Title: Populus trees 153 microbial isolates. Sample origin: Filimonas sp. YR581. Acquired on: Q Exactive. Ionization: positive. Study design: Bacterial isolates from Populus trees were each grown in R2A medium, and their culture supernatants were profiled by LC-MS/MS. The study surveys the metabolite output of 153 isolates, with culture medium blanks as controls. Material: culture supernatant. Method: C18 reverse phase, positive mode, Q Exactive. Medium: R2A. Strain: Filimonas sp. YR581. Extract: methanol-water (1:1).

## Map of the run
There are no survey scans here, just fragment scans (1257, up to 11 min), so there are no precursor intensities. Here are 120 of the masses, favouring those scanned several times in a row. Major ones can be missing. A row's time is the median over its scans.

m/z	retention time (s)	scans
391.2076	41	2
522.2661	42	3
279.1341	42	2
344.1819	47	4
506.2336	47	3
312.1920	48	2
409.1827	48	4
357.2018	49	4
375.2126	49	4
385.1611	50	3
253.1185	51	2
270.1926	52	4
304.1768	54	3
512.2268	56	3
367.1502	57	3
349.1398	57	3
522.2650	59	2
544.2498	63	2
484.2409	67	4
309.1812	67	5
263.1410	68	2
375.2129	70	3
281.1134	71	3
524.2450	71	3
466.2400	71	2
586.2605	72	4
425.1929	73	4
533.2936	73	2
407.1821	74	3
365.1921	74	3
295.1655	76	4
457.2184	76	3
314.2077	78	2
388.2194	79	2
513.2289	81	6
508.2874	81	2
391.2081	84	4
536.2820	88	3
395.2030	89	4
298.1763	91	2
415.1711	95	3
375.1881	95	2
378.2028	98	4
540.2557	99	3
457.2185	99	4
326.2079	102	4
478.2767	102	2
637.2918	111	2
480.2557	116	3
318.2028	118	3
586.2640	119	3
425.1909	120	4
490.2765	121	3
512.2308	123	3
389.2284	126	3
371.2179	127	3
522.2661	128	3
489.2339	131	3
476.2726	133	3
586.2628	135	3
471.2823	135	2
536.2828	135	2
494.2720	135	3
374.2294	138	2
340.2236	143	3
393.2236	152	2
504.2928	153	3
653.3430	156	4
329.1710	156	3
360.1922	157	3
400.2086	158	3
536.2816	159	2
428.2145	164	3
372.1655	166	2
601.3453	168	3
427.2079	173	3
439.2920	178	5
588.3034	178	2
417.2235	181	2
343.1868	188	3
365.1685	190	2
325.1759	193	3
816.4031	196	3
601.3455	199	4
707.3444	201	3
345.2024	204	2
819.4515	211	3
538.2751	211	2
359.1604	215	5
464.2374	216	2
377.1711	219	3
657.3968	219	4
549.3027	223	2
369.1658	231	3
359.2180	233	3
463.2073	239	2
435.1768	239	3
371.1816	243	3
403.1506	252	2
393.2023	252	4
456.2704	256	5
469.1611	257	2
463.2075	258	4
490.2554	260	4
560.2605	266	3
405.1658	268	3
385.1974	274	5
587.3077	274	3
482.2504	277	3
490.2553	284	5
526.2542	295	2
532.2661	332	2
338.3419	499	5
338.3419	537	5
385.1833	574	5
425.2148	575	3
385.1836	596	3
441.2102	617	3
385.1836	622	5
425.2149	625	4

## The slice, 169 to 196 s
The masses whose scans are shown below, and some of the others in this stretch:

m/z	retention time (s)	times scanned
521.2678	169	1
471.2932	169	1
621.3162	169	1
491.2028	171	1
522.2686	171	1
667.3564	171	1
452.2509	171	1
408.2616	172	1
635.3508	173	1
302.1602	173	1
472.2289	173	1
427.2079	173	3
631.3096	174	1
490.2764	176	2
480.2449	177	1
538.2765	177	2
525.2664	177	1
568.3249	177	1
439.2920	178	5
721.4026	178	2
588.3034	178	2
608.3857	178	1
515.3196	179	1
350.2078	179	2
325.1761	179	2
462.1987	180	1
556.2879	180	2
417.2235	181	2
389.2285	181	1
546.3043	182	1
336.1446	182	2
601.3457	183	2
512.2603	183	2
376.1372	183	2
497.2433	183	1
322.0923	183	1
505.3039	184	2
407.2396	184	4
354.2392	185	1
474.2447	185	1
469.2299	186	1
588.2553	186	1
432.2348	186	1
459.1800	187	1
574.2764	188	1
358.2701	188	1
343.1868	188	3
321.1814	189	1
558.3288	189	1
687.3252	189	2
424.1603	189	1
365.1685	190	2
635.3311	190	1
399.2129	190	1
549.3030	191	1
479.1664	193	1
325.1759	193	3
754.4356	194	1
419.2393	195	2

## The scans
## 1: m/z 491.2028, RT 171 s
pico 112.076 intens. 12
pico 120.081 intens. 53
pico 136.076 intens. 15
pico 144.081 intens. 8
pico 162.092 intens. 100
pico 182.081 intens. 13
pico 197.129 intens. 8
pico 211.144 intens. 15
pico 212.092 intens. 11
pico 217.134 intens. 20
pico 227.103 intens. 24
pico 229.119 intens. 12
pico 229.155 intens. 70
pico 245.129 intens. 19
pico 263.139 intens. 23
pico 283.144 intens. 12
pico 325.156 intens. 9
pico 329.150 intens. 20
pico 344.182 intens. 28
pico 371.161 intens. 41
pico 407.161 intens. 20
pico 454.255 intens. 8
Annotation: Best ion formula, uncertain: C24H31N2O9+.
Annotated peaks:
407.161 C23H23N2O5+
371.161 C20H23N2O5+
329.150 C18H21N2O4+
325.156 C19H21N2O3+
283.144 C17H19N2O2+
263.139 C14H19N2O3+
245.129 C14H17N2O2+
229.155 C11H21N2O3+
229.119 C10H17N2O4+
227.103 C10H15N2O4+
217.134 C13H17N2O+
212.092 C10H14NO4+
211.144 C11H19N2O2+
197.129 C10H17N2O2+
182.081 C9H12NO3+
162.092 C10H12NO+
144.081 C10H10N+
112.076 C6H10NO+

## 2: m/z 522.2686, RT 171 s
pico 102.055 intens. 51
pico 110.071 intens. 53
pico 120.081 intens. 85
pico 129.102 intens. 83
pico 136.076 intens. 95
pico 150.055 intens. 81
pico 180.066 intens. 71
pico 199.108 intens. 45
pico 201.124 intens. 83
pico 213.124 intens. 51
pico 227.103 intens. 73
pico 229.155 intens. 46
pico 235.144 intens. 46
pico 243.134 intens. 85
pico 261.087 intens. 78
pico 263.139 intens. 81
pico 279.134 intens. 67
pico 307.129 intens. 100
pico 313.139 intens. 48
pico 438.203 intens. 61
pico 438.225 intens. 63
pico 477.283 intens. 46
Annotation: Best ion formula, uncertain: C27H40NO9+. The call may need more than this one scan.

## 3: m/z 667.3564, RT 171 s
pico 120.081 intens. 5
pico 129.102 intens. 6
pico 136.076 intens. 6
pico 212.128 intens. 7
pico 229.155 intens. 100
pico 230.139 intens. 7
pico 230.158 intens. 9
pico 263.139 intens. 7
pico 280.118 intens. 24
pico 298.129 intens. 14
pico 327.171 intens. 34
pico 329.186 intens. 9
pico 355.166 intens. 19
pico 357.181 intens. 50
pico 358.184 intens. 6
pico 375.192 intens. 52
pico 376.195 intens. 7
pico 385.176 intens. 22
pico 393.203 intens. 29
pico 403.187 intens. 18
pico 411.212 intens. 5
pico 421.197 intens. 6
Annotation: Formula: undetermined. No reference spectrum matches.

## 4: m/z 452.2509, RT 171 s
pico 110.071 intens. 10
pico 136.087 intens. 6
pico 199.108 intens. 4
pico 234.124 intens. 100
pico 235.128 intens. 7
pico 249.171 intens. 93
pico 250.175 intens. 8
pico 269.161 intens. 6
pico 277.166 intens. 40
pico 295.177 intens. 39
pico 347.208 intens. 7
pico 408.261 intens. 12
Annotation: Best ion formula, uncertain: C21H34N5O6+.
Annotated peaks:
408.261 C20H34N5O4+ (loss of CO2)
347.208 C18H27N4O3+
295.177 C14H23N4O3+
277.166 C14H21N4O2+
269.161 C12H21N4O3+
249.171 C13H21N4O+
234.124 C12H16N3O2+
199.108 C9H15N2O3+
110.071 C5H8N3+

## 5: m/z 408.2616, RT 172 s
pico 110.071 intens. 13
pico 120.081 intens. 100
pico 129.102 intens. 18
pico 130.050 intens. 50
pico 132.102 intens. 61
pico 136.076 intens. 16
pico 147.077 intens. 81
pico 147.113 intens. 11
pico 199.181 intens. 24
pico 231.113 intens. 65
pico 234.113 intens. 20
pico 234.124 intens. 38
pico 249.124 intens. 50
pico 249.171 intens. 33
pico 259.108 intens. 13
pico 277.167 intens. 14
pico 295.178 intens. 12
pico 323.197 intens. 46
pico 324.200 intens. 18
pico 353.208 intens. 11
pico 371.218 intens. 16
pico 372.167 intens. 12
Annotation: C20H34N5O4+; most likely C20H33N5O4 as [M+H]+. No structure assigned. This scan alone may not settle the call.
Annotated peaks:
323.197 C17H27N2O4+ (loss of C3H7N3)
277.167 C14H21N4O2+
249.171 C13H21N4O+
249.124 C13H17N2O3+
234.124 C12H16N3O2+
234.113 C13H16NO3+
231.113 C13H15N2O2+
199.181 C11H23N2O+
147.113 C6H15N2O2+
147.077 C5H11N2O3+
132.102 C6H14NO2+
130.050 C5H8NO3+
110.071 C5H8N3+

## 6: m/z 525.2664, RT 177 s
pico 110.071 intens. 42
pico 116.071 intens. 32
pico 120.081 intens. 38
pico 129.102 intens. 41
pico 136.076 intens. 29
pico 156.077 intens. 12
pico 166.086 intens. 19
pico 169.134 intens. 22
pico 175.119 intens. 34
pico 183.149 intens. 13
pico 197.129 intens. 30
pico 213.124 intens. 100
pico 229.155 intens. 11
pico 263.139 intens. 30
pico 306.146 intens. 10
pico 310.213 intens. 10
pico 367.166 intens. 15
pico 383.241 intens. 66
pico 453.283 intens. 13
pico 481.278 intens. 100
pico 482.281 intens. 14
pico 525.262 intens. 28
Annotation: Precursor loses CO2 to 481.278. Low-mass fragments fit 169.134 C9H17N2O+, 156.077 C6H10N3O2+, 116.071 C5H10NO2+, 110.071 C5H8N3+. Commonly read as 110.071 (histidine immonium), though other structures fit. Candidate ion formulas, none certain: C23H37N6O8+ 0.10. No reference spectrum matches.

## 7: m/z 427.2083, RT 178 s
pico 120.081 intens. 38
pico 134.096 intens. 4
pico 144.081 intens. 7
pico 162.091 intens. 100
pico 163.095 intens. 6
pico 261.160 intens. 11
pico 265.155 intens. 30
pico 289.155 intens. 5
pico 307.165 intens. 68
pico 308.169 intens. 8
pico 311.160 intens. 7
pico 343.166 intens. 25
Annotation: C20H31N2O8+; most likely C20H30N2O8 as [M+H]+. No structure assigned.
Annotated peaks:
343.166 C19H23N2O4+
311.160 C15H23N2O5+
307.165 C16H23N2O4+
289.155 C16H21N2O3+
265.155 C14H21N2O3+
261.160 C15H21N2O2+
162.091 C10H12NO+
144.081 C10H10N+
134.096 C9H12N+

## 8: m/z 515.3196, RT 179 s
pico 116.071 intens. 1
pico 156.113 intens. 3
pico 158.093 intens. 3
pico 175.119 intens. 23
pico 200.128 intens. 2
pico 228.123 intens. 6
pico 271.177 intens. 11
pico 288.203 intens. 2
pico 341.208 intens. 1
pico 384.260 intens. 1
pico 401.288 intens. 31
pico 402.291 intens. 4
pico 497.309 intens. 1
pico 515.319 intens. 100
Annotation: C23H43N6O7+; most likely C23H42N6O7 as [M+H]+. No structure assigned.
Annotated peaks:
515.319 precursor
497.309 C23H41N6O6+ (loss of H2O)
401.288 C18H37N6O4+
384.260 C18H34N5O4+
341.208 C17H29N2O5+
288.203 C12H26N5O3+
271.177 C12H23N4O3+
228.123 C11H18NO4+
200.128 C10H18NO3+
175.119 C6H15N4O2+
158.093 C6H12N3O2+
156.113 C7H14N3O+
116.071 C5H10NO2+

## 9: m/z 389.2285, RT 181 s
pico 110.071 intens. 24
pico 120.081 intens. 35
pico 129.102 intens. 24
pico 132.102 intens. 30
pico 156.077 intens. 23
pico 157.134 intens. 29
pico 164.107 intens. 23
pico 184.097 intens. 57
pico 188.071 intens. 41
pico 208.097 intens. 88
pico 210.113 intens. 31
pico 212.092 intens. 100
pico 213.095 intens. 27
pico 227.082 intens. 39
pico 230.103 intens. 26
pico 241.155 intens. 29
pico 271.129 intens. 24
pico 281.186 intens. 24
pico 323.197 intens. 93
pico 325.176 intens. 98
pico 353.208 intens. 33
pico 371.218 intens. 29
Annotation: Best ion formula, uncertain: C18H33N2O7+.
Candidates for C18H32N2O7 [M+H]+, with the chance of each:
Pantothenyl-aminoethanol-acetate pivalic acid, CC(=O)OCCNC(=O)CCNC(=O)C(O)C(C)(C)COC(=O)C(C)(C)C, p=18%
none of these, p=82%
Annotated peaks:
371.218 C18H31N2O6+ (loss of H2O)
353.208 C18H29N2O5+ (loss of 2 H2O)
325.176 C16H25N2O5+
323.197 C17H27N2O4+
281.186 C15H25N2O3+
271.129 C12H19N2O5+
241.155 C12H21N2O3+
230.103 C10H16NO5+
212.092 C10H14NO4+
210.113 C11H16NO3+
208.097 C11H14NO3+
188.071 C11H10NO2+
184.097 C9H14NO3+
164.107 C10H14NO+
157.134 C8H17N2O+
132.102 C6H14NO2+

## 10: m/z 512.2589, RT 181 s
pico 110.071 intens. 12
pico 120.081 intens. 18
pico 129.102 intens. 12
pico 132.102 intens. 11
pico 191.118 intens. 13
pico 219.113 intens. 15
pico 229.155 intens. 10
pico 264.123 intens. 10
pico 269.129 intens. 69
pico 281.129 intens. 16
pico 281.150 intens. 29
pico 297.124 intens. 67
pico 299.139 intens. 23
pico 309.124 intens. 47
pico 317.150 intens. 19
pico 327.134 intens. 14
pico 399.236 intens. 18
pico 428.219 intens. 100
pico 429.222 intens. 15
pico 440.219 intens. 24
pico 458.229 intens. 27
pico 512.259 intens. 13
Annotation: C24H38N3O9+; most likely C24H37N3O9 as [M+H]+. No structure assigned. This scan alone may not settle the call.
Annotated peaks:
512.259 precursor
458.229 C24H32N3O6+ (loss of 3 H2O)
440.219 C24H30N3O5+
428.219 C23H30N3O5+
317.150 C17H21N2O4+
281.150 C14H21N2O4+
281.129 C17H17N2O2+
269.129 C16H17N2O2+
264.123 C14H18NO4+
229.155 C11H21N2O3+
219.113 C12H15N2O2+
191.118 C11H15N2O+
132.102 C6H14NO2+
110.071 C5H8N3+

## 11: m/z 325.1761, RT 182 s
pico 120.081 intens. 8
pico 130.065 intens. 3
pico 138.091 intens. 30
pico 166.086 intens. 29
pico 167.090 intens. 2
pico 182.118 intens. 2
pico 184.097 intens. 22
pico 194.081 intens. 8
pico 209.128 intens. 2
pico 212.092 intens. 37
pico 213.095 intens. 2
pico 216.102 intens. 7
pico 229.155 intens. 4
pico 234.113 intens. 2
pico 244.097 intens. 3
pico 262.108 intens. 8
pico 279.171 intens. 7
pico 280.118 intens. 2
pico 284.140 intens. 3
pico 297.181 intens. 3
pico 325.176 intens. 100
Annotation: Best ion formula, uncertain: C16H25N2O5+.
Annotated peaks:
325.176 precursor
297.181 C15H25N2O4+ (loss of CO)
280.118 C14H18NO5+ (loss of C2H7N)
279.171 C15H23N2O3+ (loss of CH2O2)
262.108 C14H16NO4+
244.097 C14H14NO3+
234.113 C13H16NO3+ (loss of C3H9NO2)
229.155 C11H21N2O3+ (loss of C5H4O2)
216.102 C13H14NO2+
212.092 C10H14NO4+
209.128 C11H17N2O2+
194.081 C10H12NO3+
184.097 C9H14NO3+
182.118 C10H16NO2+
166.086 C9H12NO2+
138.091 C8H12NO+
130.065 C9H8N+

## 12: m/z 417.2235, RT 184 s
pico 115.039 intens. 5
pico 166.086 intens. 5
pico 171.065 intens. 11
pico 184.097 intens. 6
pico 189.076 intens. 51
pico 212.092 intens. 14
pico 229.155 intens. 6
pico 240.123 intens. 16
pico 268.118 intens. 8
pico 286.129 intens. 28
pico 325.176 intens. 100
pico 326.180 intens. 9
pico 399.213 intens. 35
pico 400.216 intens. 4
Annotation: C19H33N2O8+; most likely C19H32N2O8 as [M+H]+. No structure assigned.
Annotated peaks:
399.213 C19H31N2O7+ (loss of H2O)
325.176 C16H25N2O5+ (loss of C3H8O3)
286.129 C13H20NO6+
268.118 C13H18NO5+
240.123 C12H18NO4+
229.155 C11H21N2O3+
212.092 C10H14NO4+
189.076 C8H13O5+
184.097 C9H14NO3+
171.065 C8H11O4+
166.086 C9H12NO2+
115.039 C5H7O3+

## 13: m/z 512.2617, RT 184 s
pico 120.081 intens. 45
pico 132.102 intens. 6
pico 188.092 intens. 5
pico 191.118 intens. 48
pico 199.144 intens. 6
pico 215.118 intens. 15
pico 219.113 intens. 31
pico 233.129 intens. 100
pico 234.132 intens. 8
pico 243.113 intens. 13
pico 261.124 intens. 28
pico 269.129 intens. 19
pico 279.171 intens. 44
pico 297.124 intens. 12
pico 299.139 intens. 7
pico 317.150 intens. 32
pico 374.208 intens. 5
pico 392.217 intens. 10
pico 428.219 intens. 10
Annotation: C24H38N3O9+; most likely C24H37N3O9 as [M+H]+. No structure assigned.
Annotated peaks:
428.219 C23H30N3O5+
374.208 C20H28N3O4+
317.150 C17H21N2O4+
279.171 C15H23N2O3+
269.129 C16H17N2O2+
261.124 C14H17N2O3+
243.113 C14H15N2O2+
233.129 C13H17N2O2+
219.113 C12H15N2O2+
215.118 C13H15N2O+
199.144 C10H19N2O2+
191.118 C11H15N2O+
188.092 C8H14NO4+
132.102 C6H14NO2+

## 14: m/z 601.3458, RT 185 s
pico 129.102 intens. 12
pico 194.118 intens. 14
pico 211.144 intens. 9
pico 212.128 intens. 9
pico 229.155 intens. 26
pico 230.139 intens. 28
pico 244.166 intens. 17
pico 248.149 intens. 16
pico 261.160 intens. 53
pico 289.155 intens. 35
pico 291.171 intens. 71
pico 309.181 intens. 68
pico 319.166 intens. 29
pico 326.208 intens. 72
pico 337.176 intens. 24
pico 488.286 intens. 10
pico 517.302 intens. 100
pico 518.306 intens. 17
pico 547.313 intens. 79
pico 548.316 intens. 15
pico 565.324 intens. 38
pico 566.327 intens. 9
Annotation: C28H49N4O10+; most likely C28H48N4O10 as [M+H]+. No structure assigned.
Annotated peaks:
565.324 C28H45N4O8+ (loss of 2 H2O)
547.313 C28H43N4O7+ (loss of 3 H2O)
488.286 C24H42NO9+
337.176 C17H25N2O5+
326.208 C16H28N3O4+
319.166 C17H23N2O4+
309.181 C16H25N2O4+
291.171 C16H23N2O3+
289.155 C16H21N2O3+
261.160 C15H21N2O2+
248.149 C11H22NO5+
244.166 C11H22N3O3+
230.139 C11H20NO4+
229.155 C11H21N2O3+
212.128 C11H18NO3+
211.144 C11H19N2O2+
194.118 C11H16NO2+

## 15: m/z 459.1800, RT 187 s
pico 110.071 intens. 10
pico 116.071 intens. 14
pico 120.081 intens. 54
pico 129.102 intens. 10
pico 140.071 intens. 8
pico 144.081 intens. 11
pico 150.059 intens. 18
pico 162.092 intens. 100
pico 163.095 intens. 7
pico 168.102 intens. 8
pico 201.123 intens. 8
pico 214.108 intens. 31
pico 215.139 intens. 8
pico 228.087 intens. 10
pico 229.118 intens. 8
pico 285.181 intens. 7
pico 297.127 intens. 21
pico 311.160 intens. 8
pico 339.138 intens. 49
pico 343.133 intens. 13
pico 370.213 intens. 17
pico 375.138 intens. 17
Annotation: C20H31N2O8S+; most likely C20H30N2O8S as [M+H]+. No structure assigned.
Annotated peaks:
375.138 C19H23N2O4S+
343.133 C15H23N2O5S+
339.138 C16H23N2O4S+
311.160 C15H23N2O5+
297.127 C14H21N2O3S+
285.181 C14H25N2O4+
229.118 C10H17N2O4+
228.087 C10H14NO5+
215.139 C10H19N2O3+
214.108 C10H16NO4+
201.123 C9H17N2O3+
168.102 C9H14NO2+
162.092 C10H12NO+
150.059 C5H12NO2S+
144.081 C10H10N+
140.071 C7H10NO2+
116.071 C5H10NO2+

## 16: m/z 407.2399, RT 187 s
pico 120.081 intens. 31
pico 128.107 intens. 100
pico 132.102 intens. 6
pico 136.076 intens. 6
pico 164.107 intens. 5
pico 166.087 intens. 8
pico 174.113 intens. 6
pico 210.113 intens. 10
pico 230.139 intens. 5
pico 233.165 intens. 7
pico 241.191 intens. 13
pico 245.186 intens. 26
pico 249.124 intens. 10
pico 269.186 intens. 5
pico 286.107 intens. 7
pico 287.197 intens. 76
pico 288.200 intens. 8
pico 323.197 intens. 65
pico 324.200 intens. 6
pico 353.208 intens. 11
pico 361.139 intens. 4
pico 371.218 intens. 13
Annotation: C18H35N2O8+; most likely C18H34N2O8 as [M+H]+. No structure assigned.
Annotated peaks:
371.218 C18H31N2O6+ (loss of 2 H2O)
353.208 C18H29N2O5+ (loss of 3 H2O)
323.197 C17H27N2O4+
287.197 C14H27N2O4+
269.186 C14H25N2O3+
245.186 C12H25N2O3+
241.191 C13H25N2O2+
230.139 C11H20NO4+
210.113 C11H16NO3+
174.113 C8H16NO3+
166.087 C9H12NO2+
164.107 C10H14NO+
132.102 C6H14NO2+
128.107 C7H14NO+

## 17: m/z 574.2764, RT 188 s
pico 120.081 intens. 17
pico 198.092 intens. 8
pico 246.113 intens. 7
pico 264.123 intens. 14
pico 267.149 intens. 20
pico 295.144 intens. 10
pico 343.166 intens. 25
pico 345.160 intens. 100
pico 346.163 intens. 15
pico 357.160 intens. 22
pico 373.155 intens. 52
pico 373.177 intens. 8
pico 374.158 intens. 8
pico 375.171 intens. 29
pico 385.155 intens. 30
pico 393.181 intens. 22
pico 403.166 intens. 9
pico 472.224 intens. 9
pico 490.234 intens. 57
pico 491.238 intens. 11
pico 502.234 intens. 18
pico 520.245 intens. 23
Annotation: C29H40N3O9+; most likely C29H39N3O9 as [M+H]+. No structure assigned.

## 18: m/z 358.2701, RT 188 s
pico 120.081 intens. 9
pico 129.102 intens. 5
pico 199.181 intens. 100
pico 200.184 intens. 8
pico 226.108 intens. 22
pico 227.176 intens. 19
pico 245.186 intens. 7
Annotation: C18H36N3O4+; most likely C18H35N3O4 as [M+H]+. No structure assigned.
Candidates for C18H35N3O4 [M+H]+, with the chance of each:
Leu-leu-leu, CC(C)CC(N)C(=O)NC(CC(C)C)C(=O)NC(CC(C)C)C(=O)O, p=17%
Ile-Ile-Ile, CCC(C)C(N)C(=O)NC(C(=O)NC(C(=O)O)C(C)CC)C(C)CC, p=3%
none of these, p=80%
Annotated peaks:
245.186 C12H25N2O3+
227.176 C12H23N2O2+
199.181 C11H23N2O+

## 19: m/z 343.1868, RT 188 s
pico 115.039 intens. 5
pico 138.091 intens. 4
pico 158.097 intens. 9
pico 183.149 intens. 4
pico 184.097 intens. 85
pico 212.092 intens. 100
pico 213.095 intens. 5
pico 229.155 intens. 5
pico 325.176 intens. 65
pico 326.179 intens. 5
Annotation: C16H27N2O6+; most likely C16H26N2O6 as [M+H]+. No structure assigned.
Candidates for C16H26N2O6 [M+H]+, with the chance of each:
CCC(C)C(NC(=O)C1CCCN1C(=O)CCCC(=O)O)C(=O)O (in silico), p=7%
CC(C)CC(NC(=O)C1CCCN1C(=O)CCCC(=O)O)C(=O)O (in silico), p=5%
none of these, p=88%
Annotated peaks:
325.176 C16H25N2O5+ (loss of H2O)
229.155 C11H21N2O3+
212.092 C10H14NO4+
184.097 C9H14NO3+
183.149 C10H19N2O+
158.097 C11H12N+
138.091 C8H12NO+
115.039 C5H7O3+

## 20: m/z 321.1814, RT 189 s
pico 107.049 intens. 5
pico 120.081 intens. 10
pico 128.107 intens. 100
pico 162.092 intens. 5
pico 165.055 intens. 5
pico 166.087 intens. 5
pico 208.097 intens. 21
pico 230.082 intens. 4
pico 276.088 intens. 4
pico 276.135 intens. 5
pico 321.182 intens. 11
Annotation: C17H25N2O4+; most likely C17H24N2O4 as [M+H]+. No structure assigned.
Annotated peaks:
321.182 precursor
208.097 C11H14NO3+
166.087 C9H12NO2+
165.055 C9H9O3+
162.092 C10H12NO+
128.107 C7H14NO+
107.049 C7H7O+

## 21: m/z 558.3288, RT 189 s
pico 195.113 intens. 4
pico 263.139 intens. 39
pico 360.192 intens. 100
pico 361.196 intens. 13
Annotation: Likely CC(C)C(N)C(=O)NC(C(=O)N1CCCC1C(=O)N1CCCC1C(=O)NC(Cc1ccccc1)C(=O)O)C(C)C or a close isomer (C29H43N5O6, [M+H]+).
Annotated peaks:
360.192 C19H26N3O4+
263.139 C14H19N2O3+
195.113 C10H15N2O2+

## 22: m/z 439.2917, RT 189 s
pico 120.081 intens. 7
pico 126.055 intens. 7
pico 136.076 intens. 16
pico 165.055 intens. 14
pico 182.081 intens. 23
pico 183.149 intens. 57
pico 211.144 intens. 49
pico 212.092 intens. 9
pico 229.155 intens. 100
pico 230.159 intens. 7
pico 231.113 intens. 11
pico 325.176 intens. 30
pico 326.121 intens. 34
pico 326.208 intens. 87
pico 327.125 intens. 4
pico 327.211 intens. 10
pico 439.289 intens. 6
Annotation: C22H39N4O5+; most likely C22H38N4O5 as [M+H]+. No structure assigned. Likely class: Polypeptides.
Candidates for C22H38N4O5 [M+H]+, with the chance of each:
CC(C)CC(N)C(=O)N1CCCC1C(=O)N1CCCC1C(=O)NC(CC(C)C)C(=O)O, p=9%
CCC(C)C(N)C(=O)N1CCCC1C(=O)N1CCCC1C(=O)NC(CC(C)C)C(=O)O (in silico), p=7%
CCC(C)C(NC(=O)C1CCCN1C(=O)C1CCCN1C(=O)C(N)CC(C)C)C(=O)O (in silico), p=4%
CCC(C)C(N)C(=O)N1CCCC1C(=O)N1CCCC1C(=O)NC(C(=O)O)C(C)CC (in silico), p=4%
none of these, p=76%
Annotated peaks:
439.289 precursor
326.208 C16H28N3O4+
325.176 C16H25N2O5+
231.113 C13H15N2O2+
229.155 C11H21N2O3+
212.092 C10H14NO4+
211.144 C11H19N2O2+
183.149 C10H19N2O+
182.081 C9H12NO3+
165.055 C9H9O3+
126.055 C6H8NO2+

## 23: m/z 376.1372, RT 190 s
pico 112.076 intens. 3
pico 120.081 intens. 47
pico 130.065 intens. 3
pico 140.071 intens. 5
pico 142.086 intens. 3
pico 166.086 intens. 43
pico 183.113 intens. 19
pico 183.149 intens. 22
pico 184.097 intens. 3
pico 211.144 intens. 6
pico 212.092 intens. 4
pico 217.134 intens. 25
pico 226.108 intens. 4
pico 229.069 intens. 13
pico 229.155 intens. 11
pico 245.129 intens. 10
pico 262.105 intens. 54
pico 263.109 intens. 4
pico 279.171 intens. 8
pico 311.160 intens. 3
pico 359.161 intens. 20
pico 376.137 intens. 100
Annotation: C17H23NNaO7+; most likely C17H23NO7 as [M+Na]+. No structure assigned. This scan alone may not settle the call.
Annotated peaks:
376.137 precursor
262.105 C12H17NNaO4+
229.069 C8H14NaO6+
226.108 C11H16NO4+
212.092 C10H14NO4+
184.097 C9H14NO3+
166.086 C9H12NO2+
142.086 C7H12NO2+
140.071 C7H10NO2+
130.065 C9H8N+
112.076 C6H10NO+

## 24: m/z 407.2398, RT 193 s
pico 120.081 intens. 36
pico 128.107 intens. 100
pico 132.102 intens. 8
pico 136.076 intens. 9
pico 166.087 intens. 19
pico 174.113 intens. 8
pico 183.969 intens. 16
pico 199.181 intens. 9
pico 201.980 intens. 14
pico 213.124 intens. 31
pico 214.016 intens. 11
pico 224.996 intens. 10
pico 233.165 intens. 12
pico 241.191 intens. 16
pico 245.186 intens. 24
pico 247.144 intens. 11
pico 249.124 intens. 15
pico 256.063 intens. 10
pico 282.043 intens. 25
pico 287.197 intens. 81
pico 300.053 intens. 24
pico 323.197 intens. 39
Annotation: C18H35N2O8+; most likely C18H34N2O8 as [M+H]+. No structure assigned.
Annotated peaks:
323.197 C17H27N2O4+
287.197 C14H27N2O4+
245.186 C12H25N2O3+
241.191 C13H25N2O2+
213.124 C10H17N2O3+
199.181 C11H23N2O+
174.113 C8H16NO3+
166.087 C9H12NO2+
132.102 C6H14NO2+
128.107 C7H14NO+

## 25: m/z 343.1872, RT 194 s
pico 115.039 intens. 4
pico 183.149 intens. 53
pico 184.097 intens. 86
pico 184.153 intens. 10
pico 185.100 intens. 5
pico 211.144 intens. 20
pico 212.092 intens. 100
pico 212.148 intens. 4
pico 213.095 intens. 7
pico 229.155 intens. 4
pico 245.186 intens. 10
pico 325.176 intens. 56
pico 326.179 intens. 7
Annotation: C16H27N2O6+; most likely C16H26N2O6 as [M+H]+. No structure assigned.
Candidates for C16H26N2O6 [M+H]+, with the chance of each:
CCC(C)C(NC(=O)C1CCCN1C(=O)CCCC(=O)O)C(=O)O (in silico), p=7%
CC(C)CC(NC(=O)C1CCCN1C(=O)CCCC(=O)O)C(=O)O (in silico), p=5%
none of these, p=88%
Annotated peaks:
325.176 C16H25N2O5+ (loss of H2O)
245.186 C12H25N2O3+ (loss of C4H2O3)
229.155 C11H21N2O3+
212.092 C10H14NO4+
211.144 C11H19N2O2+
184.097 C9H14NO3+
183.149 C10H19N2O+
115.039 C5H7O3+

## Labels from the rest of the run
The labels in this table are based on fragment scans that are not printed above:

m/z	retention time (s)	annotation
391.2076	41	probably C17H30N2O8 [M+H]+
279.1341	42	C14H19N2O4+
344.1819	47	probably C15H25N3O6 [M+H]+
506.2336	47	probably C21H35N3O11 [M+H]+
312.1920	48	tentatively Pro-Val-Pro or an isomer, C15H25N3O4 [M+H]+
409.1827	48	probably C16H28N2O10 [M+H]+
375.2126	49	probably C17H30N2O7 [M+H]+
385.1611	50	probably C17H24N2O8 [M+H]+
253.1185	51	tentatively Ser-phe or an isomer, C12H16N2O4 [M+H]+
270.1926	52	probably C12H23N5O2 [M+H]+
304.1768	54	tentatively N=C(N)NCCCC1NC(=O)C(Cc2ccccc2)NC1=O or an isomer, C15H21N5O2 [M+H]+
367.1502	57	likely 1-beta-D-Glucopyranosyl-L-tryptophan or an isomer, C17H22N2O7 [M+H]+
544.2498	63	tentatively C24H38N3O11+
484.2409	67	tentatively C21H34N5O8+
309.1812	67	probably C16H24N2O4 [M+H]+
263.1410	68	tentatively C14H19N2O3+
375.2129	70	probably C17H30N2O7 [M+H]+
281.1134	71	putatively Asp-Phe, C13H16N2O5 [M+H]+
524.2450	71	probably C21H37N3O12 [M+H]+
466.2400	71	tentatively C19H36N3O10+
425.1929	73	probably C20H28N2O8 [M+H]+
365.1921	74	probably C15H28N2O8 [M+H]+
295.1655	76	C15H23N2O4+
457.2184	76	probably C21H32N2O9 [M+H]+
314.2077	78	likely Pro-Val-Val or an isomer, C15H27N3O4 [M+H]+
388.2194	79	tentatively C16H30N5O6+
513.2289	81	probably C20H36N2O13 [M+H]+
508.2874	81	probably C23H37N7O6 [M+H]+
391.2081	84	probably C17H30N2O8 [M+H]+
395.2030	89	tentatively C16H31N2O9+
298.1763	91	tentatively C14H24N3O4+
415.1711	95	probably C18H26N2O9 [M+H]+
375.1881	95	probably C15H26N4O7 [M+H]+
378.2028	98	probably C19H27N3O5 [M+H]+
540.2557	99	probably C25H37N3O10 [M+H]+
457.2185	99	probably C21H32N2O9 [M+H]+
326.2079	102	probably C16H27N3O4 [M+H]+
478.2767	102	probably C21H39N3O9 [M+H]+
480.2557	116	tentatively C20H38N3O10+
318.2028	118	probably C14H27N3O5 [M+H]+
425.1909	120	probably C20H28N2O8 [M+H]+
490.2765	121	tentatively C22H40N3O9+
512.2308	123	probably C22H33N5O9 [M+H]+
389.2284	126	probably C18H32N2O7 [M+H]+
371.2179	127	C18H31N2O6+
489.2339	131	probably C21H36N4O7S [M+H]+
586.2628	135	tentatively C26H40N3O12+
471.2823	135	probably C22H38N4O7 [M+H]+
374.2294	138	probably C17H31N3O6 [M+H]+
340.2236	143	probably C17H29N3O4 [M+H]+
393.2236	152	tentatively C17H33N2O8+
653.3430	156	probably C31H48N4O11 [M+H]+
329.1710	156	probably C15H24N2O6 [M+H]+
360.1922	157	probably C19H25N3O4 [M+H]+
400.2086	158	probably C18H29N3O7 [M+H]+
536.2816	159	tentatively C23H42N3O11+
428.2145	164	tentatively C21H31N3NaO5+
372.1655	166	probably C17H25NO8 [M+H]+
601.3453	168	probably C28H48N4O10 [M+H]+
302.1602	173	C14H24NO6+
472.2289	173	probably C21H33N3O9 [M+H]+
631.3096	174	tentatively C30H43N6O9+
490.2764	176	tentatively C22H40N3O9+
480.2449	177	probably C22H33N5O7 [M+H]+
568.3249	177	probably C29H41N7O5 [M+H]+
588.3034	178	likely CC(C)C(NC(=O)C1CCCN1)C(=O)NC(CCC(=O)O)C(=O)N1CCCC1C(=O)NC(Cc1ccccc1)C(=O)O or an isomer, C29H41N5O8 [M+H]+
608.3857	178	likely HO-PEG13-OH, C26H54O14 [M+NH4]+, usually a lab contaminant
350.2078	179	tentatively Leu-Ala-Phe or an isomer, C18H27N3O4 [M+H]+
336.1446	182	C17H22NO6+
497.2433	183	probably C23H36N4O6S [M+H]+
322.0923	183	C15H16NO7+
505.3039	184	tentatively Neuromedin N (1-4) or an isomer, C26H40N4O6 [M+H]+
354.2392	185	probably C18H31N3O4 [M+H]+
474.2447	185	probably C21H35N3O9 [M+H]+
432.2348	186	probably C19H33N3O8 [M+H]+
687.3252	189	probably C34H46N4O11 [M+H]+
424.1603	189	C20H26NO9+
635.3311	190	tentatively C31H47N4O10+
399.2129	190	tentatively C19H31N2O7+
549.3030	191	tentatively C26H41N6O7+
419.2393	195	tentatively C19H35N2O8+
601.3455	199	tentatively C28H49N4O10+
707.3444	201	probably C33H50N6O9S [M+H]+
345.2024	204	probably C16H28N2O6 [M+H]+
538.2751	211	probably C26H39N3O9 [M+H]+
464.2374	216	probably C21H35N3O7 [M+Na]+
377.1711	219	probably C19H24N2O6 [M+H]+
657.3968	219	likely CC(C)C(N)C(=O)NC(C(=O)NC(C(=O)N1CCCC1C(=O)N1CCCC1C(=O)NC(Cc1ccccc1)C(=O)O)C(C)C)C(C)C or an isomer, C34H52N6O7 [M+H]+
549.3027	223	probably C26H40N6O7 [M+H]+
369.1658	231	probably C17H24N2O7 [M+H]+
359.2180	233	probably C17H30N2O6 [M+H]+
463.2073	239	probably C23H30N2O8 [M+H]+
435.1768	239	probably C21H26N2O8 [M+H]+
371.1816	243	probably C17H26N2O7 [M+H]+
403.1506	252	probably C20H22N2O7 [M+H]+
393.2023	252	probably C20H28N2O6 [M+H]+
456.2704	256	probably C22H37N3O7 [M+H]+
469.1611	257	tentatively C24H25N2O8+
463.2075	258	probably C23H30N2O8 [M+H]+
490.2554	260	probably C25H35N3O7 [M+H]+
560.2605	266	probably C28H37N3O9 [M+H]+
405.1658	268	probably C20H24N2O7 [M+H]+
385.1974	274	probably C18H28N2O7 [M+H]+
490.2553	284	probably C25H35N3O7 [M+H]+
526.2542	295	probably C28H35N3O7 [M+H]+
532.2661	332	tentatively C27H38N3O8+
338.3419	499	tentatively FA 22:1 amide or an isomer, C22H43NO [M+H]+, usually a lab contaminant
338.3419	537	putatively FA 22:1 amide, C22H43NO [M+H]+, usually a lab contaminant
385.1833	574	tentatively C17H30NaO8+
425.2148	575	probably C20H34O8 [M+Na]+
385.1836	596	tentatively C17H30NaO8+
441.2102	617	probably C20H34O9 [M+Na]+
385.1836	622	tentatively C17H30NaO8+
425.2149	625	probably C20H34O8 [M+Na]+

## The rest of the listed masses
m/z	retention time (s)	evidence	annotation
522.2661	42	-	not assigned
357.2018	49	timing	probably [M+H-H2O]+ of the molecule that gives 375.2126 (C17H30N2O7)
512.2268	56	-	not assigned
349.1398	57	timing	probably [M+H-H2O]+ of the molecule that gives 367.1502 (likely 1-beta-D-Glucopyranosyl-L-tryptophan or an isomer)
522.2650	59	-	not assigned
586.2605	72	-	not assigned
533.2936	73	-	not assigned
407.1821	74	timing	probably [M+H-H2O]+ of the molecule that gives 425.1929 (C20H28N2O8)
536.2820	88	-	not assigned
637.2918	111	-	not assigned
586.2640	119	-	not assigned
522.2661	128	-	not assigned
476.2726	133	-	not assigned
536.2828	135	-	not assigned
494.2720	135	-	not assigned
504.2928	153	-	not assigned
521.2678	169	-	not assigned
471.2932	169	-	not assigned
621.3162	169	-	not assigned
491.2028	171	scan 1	tentatively C24H31N2O9+
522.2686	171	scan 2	tentatively C27H40NO9+
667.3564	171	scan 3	not assigned
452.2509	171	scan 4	tentatively C21H34N5O6+
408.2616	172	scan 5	probably C20H33N5O4 [M+H]+
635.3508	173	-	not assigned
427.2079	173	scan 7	probably C20H30N2O8 [M+H]+
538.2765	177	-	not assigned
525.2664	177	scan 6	not assigned
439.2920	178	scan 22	probably C22H38N4O5 [M+H]+
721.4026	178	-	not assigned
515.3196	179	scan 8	probably C23H42N6O7 [M+H]+
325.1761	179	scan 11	tentatively C16H25N2O5+
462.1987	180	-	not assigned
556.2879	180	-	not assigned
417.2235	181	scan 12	probably C19H32N2O8 [M+H]+
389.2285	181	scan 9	tentatively C18H33N2O7+
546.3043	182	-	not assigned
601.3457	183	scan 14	probably C28H48N4O10 [M+H]+
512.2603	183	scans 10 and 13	probably C24H37N3O9 [M+H]+
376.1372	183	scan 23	probably C17H23NO7 [M+Na]+
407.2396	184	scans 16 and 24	probably C18H34N2O8 [M+H]+
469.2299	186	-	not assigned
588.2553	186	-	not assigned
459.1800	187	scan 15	probably C20H30N2O8S [M+H]+
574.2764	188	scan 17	probably C29H39N3O9 [M+H]+
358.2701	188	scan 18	probably C18H35N3O4 [M+H]+
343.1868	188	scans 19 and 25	probably C16H26N2O6 [M+H]+
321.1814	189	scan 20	probably C17H24N2O4 [M+H]+
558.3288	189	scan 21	likely CC(C)C(N)C(=O)NC(C(=O)N1CCCC1C(=O)N1CCCC1C(=O)NC(Cc1ccccc1)C(=O)O)C(C)C or an isomer, C29H43N5O6 [M+H]+
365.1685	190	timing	probably [M+Na]+ of the molecule that gives 343.1868 (C16H26N2O6)
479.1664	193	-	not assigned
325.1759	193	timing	probably [M+H-H2O]+ of the molecule that gives 343.1868 (C16H26N2O6)
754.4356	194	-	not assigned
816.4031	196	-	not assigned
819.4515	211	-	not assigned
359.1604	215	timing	probably [M+H-H2O]+ of the molecule that gives 377.1711 (C19H24N2O6)
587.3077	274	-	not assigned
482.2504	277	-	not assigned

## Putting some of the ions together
- At 49 s, 2 masses probably come from one molecule, C17H30N2O7: 375.2126 [M+H]+ and 357.2018 [M+H-H2O]+.
- At 57 s, 2 masses probably come from one molecule, likely 1-beta-D-Glucopyranosyl-L-tryptophan or an isomer (C17H22N2O7): 367.1502 [M+H]+ and 349.1398 [M+H-H2O]+.
- At 73 s, 2 masses probably come from one molecule, C20H28N2O8: 425.1929 [M+H]+ and 407.1821 [M+H-H2O]+.
- At 188 s, 3 masses probably come from one molecule, C16H26N2O6: 343.1868 [M+H]+, 365.1685 [M+Na]+ and 325.1759 [M+H-H2O]+.
- At 219 s, 2 masses probably come from one molecule, C19H24N2O6: 377.1711 [M+H]+ and 359.1604 [M+H-H2O]+.